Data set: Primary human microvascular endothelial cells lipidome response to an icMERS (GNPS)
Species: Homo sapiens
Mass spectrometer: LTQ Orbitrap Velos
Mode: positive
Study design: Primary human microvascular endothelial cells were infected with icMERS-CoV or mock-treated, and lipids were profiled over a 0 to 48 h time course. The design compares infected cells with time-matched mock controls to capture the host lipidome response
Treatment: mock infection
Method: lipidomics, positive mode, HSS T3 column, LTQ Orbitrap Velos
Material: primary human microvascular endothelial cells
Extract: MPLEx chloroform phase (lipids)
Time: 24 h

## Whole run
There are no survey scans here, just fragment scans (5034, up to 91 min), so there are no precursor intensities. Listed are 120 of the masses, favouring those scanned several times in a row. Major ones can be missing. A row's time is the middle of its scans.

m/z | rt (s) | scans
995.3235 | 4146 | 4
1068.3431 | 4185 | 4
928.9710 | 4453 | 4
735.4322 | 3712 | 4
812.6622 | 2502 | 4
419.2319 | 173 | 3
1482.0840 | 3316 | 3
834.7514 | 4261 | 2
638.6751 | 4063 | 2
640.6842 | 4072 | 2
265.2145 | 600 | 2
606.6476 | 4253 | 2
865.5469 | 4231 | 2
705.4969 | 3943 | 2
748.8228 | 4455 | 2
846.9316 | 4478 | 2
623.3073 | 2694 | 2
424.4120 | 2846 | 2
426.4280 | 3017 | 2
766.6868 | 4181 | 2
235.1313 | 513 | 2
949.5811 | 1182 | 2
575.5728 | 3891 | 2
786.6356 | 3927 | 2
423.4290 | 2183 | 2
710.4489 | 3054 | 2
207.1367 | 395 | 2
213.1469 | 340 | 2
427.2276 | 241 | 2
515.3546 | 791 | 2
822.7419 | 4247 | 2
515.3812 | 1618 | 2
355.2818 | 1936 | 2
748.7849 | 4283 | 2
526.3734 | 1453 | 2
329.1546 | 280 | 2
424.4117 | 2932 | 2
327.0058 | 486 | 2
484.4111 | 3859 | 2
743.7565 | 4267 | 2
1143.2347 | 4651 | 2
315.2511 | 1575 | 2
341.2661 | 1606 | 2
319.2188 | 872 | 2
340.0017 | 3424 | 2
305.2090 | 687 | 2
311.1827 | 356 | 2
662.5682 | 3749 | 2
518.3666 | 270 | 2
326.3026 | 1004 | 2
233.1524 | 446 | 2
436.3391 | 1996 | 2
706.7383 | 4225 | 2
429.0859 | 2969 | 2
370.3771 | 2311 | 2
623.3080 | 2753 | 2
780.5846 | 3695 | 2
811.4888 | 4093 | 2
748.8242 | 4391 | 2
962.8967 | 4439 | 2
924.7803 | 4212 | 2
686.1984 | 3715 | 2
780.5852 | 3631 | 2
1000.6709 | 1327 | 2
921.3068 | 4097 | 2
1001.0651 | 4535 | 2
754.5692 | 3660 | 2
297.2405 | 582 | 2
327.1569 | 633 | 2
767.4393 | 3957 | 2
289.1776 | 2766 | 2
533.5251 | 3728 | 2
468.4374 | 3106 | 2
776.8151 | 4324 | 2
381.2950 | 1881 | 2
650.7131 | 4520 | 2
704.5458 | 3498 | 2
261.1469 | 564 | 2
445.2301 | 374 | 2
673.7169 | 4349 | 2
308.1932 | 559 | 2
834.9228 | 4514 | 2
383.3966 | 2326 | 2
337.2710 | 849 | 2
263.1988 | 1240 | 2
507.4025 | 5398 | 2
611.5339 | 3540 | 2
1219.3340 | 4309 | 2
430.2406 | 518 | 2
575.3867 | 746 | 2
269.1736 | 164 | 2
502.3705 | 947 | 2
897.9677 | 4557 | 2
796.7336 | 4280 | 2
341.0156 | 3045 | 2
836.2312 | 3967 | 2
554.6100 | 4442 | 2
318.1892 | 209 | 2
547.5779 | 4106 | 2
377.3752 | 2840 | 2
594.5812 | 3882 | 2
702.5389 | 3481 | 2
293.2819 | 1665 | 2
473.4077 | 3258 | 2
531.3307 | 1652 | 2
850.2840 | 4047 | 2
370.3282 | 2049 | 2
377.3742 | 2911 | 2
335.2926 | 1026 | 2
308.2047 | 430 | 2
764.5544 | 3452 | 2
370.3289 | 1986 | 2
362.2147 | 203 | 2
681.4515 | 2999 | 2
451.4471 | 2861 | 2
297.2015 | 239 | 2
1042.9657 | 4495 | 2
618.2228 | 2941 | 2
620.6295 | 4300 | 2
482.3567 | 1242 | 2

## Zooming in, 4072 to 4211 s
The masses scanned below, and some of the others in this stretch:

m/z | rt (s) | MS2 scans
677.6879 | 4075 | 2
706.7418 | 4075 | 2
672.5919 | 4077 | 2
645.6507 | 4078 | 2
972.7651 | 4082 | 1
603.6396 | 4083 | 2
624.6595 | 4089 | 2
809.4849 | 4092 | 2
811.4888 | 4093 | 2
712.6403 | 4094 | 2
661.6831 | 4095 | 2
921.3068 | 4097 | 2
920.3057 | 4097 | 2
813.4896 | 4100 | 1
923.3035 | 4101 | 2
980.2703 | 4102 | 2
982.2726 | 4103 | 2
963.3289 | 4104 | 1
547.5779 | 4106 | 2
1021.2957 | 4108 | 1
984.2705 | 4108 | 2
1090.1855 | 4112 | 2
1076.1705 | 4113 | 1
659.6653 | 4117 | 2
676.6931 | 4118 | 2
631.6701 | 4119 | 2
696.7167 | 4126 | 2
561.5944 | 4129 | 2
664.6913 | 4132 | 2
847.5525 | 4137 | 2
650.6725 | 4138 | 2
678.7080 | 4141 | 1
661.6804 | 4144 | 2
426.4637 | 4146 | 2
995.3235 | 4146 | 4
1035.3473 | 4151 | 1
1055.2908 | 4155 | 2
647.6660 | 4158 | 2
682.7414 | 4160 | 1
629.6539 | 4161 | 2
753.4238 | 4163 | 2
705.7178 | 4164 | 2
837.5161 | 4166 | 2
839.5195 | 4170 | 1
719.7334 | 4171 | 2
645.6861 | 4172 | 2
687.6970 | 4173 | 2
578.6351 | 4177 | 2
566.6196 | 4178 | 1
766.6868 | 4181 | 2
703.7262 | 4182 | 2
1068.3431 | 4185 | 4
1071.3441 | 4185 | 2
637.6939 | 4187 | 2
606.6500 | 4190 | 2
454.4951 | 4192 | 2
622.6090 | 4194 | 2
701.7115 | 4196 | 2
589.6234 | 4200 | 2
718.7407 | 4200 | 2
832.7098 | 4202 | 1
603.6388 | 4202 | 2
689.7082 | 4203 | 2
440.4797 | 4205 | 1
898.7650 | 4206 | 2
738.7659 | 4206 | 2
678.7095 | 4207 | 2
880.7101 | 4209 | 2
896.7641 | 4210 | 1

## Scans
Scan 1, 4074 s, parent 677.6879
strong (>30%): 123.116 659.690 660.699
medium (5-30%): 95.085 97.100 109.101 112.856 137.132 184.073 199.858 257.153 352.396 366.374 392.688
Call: Tentative composition C44H89N2O2+. This scan alone may not settle the call.

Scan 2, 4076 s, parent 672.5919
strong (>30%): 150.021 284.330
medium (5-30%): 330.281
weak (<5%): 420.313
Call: Formula candidates: C40H82NO4S+ 0.25.

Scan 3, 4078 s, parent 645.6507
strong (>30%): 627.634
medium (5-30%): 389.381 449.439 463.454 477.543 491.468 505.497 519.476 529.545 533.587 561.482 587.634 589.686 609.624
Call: Tentative composition C44H85O2+. This scan alone may not settle the call.

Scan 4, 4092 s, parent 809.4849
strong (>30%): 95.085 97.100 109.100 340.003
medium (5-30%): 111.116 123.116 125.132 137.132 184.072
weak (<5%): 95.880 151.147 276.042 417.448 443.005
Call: By mass alone: 137.132 C10H17+, 125.132 C9H17+, 123.116 C9H15+, 111.116 C8H15+, 109.100 C8H13+, 97.100 C7H13+, 95.085 C7H11+.

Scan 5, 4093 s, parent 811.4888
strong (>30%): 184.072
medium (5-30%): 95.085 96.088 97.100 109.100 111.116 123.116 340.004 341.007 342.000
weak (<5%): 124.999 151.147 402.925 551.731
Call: By mass alone: 123.116 C9H15+, 111.116 C8H15+, 109.100 C8H13+, 97.100 C7H13+, 95.085 C7H11+.

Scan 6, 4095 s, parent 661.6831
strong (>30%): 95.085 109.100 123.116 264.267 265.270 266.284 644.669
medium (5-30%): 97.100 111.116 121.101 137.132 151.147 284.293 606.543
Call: By mass alone: 151.147 C11H19+, 137.132 C10H17+, 123.116 C9H15+, 121.101 C9H13+, 111.116 C8H15+, 109.100 C8H13+, 97.100 C7H13+, 95.085 C7H11+.

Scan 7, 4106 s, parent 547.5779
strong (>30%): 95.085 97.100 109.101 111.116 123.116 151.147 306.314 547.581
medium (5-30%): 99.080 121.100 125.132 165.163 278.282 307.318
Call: Formula candidates: C38H75O+ 0.68. Top candidate: [M+H]+ of C38H74O. Under C38H75O+: fragment formulas: 165.163 C12H21+, 151.147 C11H19+, 125.132 C9H17+, 123.116 C9H15+, 121.100 C9H13+, 111.116 C8H15+, 109.101 C8H13+, 99.080 C6H11O+, 97.100 C7H13+, 95.085 C7H11+.

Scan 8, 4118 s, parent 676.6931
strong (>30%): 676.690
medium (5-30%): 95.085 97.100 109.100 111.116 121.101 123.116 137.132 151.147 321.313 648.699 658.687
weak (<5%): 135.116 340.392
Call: Tentative composition C45H90NO2+.
Assigned peaks: m/z 95.085 C7H11+; m/z 97.100 C7H13+; m/z 109.100 C8H13+; m/z 111.116 C8H15+; m/z 121.101 C9H13+; m/z 123.116 C9H15+; m/z 135.116 C10H15+; m/z 137.132 C10H17+; m/z 151.147 C11H19+; m/z 321.313 C22H41O+; m/z 340.392 C23H50N+; m/z 648.699 C44H90NO+ (CO lost); m/z 676.690 precursor

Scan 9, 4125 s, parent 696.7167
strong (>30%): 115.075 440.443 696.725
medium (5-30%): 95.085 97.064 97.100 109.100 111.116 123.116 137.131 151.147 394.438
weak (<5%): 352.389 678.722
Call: Formula candidates: C45H94NO3+ 0.63. Under C45H94NO3+: peaks explained: 440.443 C28H58NO2+, 394.438 C27H56N+, 151.147 C11H19+, 137.131 C10H17+, 123.116 C9H15+, 115.075 C6H11O2+, 111.116 C8H15+, 109.100 C8H13+, 97.100 C7H13+, 97.064 C6H9O+, 95.085 C7H11+.

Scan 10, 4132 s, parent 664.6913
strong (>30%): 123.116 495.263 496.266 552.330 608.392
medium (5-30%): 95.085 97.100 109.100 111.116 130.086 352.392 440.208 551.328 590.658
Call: Tentative composition C44H90NO2+. This scan alone may not settle the call.

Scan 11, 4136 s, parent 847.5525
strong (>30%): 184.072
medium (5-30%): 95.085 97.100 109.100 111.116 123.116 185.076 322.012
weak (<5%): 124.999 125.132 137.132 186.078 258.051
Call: By mass alone: 123.116 C9H15+, 111.116 C8H15+, 109.100 C8H13+, 97.100 C7H13+, 95.085 C7H11+.

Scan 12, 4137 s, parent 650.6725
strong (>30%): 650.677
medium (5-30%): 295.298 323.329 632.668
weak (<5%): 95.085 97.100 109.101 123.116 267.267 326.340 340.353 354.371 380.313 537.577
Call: Tentative composition C43H88NO2+.
Assigned peaks: m/z 95.085 C7H11+; m/z 97.100 C7H13+; m/z 109.101 C8H13+; m/z 123.116 C9H15+; m/z 267.267 C18H35O+; m/z 295.298 C20H39O+; m/z 323.329 C22H43O+; m/z 326.340 C21H44NO+; m/z 354.371 C23H48NO+; m/z 632.668 C43H86NO+ (H2O lost); m/z 650.677 precursor

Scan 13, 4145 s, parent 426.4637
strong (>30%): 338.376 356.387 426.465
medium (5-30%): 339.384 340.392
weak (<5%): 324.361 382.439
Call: The ion is C28H60NO+. Likely class: Organonitrogen compounds.
Assigned peaks: m/z 338.376 C23H48N+ (C5H12O lost); m/z 340.392 C23H50N+ (C5H10O lost); m/z 356.387 C23H50NO+ (C5H10 lost); m/z 426.465 precursor

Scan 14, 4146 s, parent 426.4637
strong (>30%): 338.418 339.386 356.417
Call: The ion is C28H60NO+. This scan alone may not settle the call.

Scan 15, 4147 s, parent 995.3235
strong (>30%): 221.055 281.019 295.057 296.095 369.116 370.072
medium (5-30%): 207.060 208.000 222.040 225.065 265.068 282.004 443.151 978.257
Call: Reads as siloxane background ion. This scan alone may not settle the call.

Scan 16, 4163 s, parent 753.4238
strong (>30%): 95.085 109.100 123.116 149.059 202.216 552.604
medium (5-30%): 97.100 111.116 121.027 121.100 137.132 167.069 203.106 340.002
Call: By mass alone: 137.132 C10H17+, 123.116 C9H15+, 121.100 C9H13+, 111.116 C8H15+, 109.100 C8H13+, 97.100 C7H13+, 95.085 C7H11+.

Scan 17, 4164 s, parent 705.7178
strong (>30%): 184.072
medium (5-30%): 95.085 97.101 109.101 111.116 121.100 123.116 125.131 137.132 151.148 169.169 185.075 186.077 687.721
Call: By mass alone: 169.169 C10H21N2+, 137.132 C10H17+, 125.131 C9H17+, 123.116 C9H15+, 121.100 C9H13+, 111.116 C8H15+, 109.101 C8H13+, 97.101 C7H13+, 95.085 C7H11+.

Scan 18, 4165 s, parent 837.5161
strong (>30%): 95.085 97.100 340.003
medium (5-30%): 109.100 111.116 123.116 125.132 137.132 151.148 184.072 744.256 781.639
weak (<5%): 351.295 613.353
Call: By mass alone: 151.148 C11H19+, 137.132 C10H17+, 125.132 C9H17+, 123.116 C9H15+, 111.116 C8H15+, 109.100 C8H13+, 97.100 C7H13+, 95.085 C7H11+.

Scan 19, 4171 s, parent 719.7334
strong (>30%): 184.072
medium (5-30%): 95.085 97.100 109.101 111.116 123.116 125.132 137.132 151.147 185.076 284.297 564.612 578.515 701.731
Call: By mass alone: 151.147 C11H19+, 137.132 C10H17+, 125.132 C9H17+, 123.116 C9H15+, 111.116 C8H15+, 109.101 C8H13+, 97.100 C7H13+, 95.085 C7H11+.

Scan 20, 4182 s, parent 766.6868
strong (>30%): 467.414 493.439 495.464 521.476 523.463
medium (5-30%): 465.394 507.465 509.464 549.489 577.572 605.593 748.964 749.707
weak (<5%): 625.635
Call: The ion is C47H92NO6+.

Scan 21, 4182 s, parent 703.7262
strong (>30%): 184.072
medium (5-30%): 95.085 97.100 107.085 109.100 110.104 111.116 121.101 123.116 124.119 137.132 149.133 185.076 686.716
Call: By mass alone: 137.132 C10H17+, 123.116 C9H15+, 121.101 C9H13+, 111.116 C8H15+, 109.100 C8H13+, 107.085 C8H11+, 97.100 C7H13+, 95.085 C7H11+.

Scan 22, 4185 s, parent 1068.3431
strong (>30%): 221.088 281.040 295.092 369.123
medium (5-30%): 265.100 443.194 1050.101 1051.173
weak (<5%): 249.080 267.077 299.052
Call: Reads as siloxane background ion. This scan alone may not settle the call.

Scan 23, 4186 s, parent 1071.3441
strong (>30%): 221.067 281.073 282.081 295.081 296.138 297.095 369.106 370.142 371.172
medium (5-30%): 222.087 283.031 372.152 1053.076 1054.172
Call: Reads as siloxane background ion. This scan alone may not settle the call.

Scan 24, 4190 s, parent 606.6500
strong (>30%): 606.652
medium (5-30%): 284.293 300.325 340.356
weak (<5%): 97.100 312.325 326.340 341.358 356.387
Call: Tentative composition C41H84NO+.
Assigned peaks: m/z 284.293 C18H38NO+; m/z 300.325 C19H42NO+; m/z 312.325 C20H42NO+; m/z 340.356 C22H46NO+; m/z 356.387 C23H50NO+; m/z 606.652 precursor
Ranked candidates for C41H83NO [M+H]+: CCCCCCCCCCCCCCCCCCCCCC(=O)NCCCCCCCCCCCCCCCCCCC (in silico), p=7%; CCCCCCCCCCCCCCCCCCCCCCCNC(=O)CCCCCCCCCCCCCCCCC (in silico), p=5%; other, p=88%

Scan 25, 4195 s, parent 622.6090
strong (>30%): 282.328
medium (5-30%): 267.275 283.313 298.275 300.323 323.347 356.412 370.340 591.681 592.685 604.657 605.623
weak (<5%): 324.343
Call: Tentative composition C40H80NO3+.

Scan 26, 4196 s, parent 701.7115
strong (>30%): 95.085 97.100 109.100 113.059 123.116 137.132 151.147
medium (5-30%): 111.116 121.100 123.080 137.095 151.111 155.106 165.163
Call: Tentative composition C48H93O2+. This scan alone may not settle the call.
Assigned peaks: m/z 95.085 C7H11+; m/z 97.100 C7H13+; m/z 109.100 C8H13+; m/z 111.116 C8H15+; m/z 113.059 C6H9O2+; m/z 121.100 C9H13+; m/z 123.080 C8H11O+; m/z 123.116 C9H15+; m/z 137.095 C9H13O+; m/z 137.132 C10H17+; m/z 151.111 C10H15O+; m/z 151.147 C11H19+; m/z 155.106 C9H15O2+; m/z 165.163 C12H21+

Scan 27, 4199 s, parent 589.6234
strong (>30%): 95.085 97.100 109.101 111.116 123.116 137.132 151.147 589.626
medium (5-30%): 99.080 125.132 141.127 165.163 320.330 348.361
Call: Tentative composition C41H81O+.
Assigned peaks: m/z 95.085 C7H11+; m/z 97.100 C7H13+; m/z 99.080 C6H11O+; m/z 109.101 C8H13+; m/z 111.116 C8H15+; m/z 123.116 C9H15+; m/z 125.132 C9H17+; m/z 137.132 C10H17+; m/z 141.127 C9H17O+; m/z 151.147 C11H19+; m/z 165.163 C12H21+; m/z 589.626 precursor

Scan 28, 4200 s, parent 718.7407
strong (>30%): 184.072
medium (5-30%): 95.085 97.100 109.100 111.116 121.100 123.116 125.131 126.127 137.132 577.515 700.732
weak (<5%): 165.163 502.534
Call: Losses from the precursor: H2O to 700.732. By mass alone: 137.132 C10H17+, 126.127 C8H16N+, 125.131 C9H17+, 123.116 C9H15+, 121.100 C9H13+, 111.116 C8H15+, 109.100 C8H13+, 97.100 C7H13+, 95.085 C7H11+.

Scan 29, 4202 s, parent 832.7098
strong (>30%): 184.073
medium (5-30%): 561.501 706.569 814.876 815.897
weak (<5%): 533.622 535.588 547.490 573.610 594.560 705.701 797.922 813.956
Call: Level 3: PC O-40:0 | C48H98NO7P | [M+H]+.
Assigned peaks: m/z 184.073 C5H15NO4P+; m/z 706.569 C39H81NO7P+

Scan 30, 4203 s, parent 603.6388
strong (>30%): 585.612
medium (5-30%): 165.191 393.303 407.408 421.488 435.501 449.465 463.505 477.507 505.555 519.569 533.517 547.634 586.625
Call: Tentative composition C42H83O+. This scan alone may not settle the call.

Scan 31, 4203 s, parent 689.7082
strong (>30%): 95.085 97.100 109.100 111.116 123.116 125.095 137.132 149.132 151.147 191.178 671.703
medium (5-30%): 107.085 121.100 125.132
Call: By mass alone: 151.147 C11H19+, 149.132 C11H17+, 137.132 C10H17+, 125.132 C9H17+, 125.095 C8H13O+, 123.116 C9H15+, 121.100 C9H13+, 111.116 C8H15+, 109.100 C8H13+, 107.085 C8H11+, 97.100 C7H13+, 95.085 C7H11+.

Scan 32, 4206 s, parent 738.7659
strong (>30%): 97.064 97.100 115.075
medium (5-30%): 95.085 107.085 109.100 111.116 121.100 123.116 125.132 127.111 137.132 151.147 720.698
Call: Formula candidates: C48H100NO3+ 0.50. Under C48H100NO3+: peaks explained: 151.147 C11H19+, 137.132 C10H17+, 127.111 C8H15O+, 125.132 C9H17+, 123.116 C9H15+, 121.100 C9H13+, 115.075 C6H11O2+, 111.116 C8H15+, 109.100 C8H13+, 107.085 C8H11+, 97.100 C7H13+, 97.064 C6H9O+, 95.085 C7H11+.

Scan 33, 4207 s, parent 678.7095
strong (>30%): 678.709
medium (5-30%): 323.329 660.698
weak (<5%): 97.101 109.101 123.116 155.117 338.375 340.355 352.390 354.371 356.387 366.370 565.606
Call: Tentative composition C45H92NO2+.
Assigned peaks: m/z 323.329 C22H43O+; m/z 338.375 C23H48N+; m/z 354.371 C23H48NO+; m/z 356.387 C23H50NO+; m/z 660.698 C45H90NO+ (H2O lost); m/z 678.709 precursor

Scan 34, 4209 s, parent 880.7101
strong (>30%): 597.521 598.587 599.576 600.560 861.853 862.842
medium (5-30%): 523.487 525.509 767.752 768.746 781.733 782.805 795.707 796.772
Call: Tentative composition C52H99NO7P+.

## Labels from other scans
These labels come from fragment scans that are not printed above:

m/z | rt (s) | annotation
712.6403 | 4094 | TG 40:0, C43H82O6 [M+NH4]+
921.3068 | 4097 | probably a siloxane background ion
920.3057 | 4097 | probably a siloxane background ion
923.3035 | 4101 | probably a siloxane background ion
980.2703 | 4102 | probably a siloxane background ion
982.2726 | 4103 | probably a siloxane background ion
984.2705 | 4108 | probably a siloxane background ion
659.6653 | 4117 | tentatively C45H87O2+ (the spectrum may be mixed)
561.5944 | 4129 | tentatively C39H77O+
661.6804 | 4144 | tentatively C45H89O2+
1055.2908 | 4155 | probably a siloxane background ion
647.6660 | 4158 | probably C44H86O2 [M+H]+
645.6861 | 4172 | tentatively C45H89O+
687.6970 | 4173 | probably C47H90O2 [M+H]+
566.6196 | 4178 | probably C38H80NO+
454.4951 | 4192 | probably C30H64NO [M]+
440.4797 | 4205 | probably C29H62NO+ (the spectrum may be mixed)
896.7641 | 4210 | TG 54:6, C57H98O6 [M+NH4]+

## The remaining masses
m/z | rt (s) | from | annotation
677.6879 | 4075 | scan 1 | tentatively C44H89N2O2+
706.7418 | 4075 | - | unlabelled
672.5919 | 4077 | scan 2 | unlabelled
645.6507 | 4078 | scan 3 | tentatively C44H85O2+
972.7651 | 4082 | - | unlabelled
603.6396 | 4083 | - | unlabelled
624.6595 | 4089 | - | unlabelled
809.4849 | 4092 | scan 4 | unlabelled
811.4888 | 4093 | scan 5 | unlabelled
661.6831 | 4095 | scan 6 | unlabelled
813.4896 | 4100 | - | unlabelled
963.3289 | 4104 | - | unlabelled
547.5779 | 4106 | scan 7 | unlabelled
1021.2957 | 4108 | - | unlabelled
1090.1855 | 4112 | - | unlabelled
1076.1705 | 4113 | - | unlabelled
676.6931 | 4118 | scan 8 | tentatively C45H90NO2+
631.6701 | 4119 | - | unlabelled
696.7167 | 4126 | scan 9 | unlabelled
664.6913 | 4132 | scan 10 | tentatively C44H90NO2+
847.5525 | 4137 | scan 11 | unlabelled
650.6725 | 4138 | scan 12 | tentatively C43H88NO2+
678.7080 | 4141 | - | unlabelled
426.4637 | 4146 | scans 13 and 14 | C28H60NO+
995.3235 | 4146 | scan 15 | probably a siloxane background ion
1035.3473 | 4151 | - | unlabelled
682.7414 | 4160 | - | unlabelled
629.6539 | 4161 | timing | probably [M+H-H2O]+ of the molecule that gives 647.6660 (C44H86O2)
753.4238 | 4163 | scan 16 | unlabelled
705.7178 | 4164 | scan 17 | unlabelled
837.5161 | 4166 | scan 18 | unlabelled
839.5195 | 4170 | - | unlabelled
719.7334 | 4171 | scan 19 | unlabelled
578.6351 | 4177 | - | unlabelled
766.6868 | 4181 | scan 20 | probably C47H92NO6+
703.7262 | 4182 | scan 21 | unlabelled
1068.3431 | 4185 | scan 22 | probably a siloxane background ion
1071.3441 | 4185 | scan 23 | probably a siloxane background ion
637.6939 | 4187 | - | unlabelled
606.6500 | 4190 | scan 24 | tentatively C41H84NO+
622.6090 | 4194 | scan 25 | tentatively C40H80NO3+
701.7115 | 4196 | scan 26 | tentatively C48H93O2+
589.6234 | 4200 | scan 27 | tentatively C41H81O+
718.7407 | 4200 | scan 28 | unlabelled
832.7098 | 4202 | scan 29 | PC O-40:0, C48H98NO7P [M+H]+
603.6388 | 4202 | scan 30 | tentatively C42H83O+
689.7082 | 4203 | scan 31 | unlabelled
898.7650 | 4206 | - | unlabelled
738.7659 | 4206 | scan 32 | unlabelled
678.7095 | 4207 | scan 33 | tentatively C45H92NO2+
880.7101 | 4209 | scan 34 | tentatively C52H99NO7P+

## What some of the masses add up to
- At 4158 s, 2 masses probably come from one molecule, C44H86O2: 647.6660 [M+H]+ and 629.6539 [M+H-H2O]+.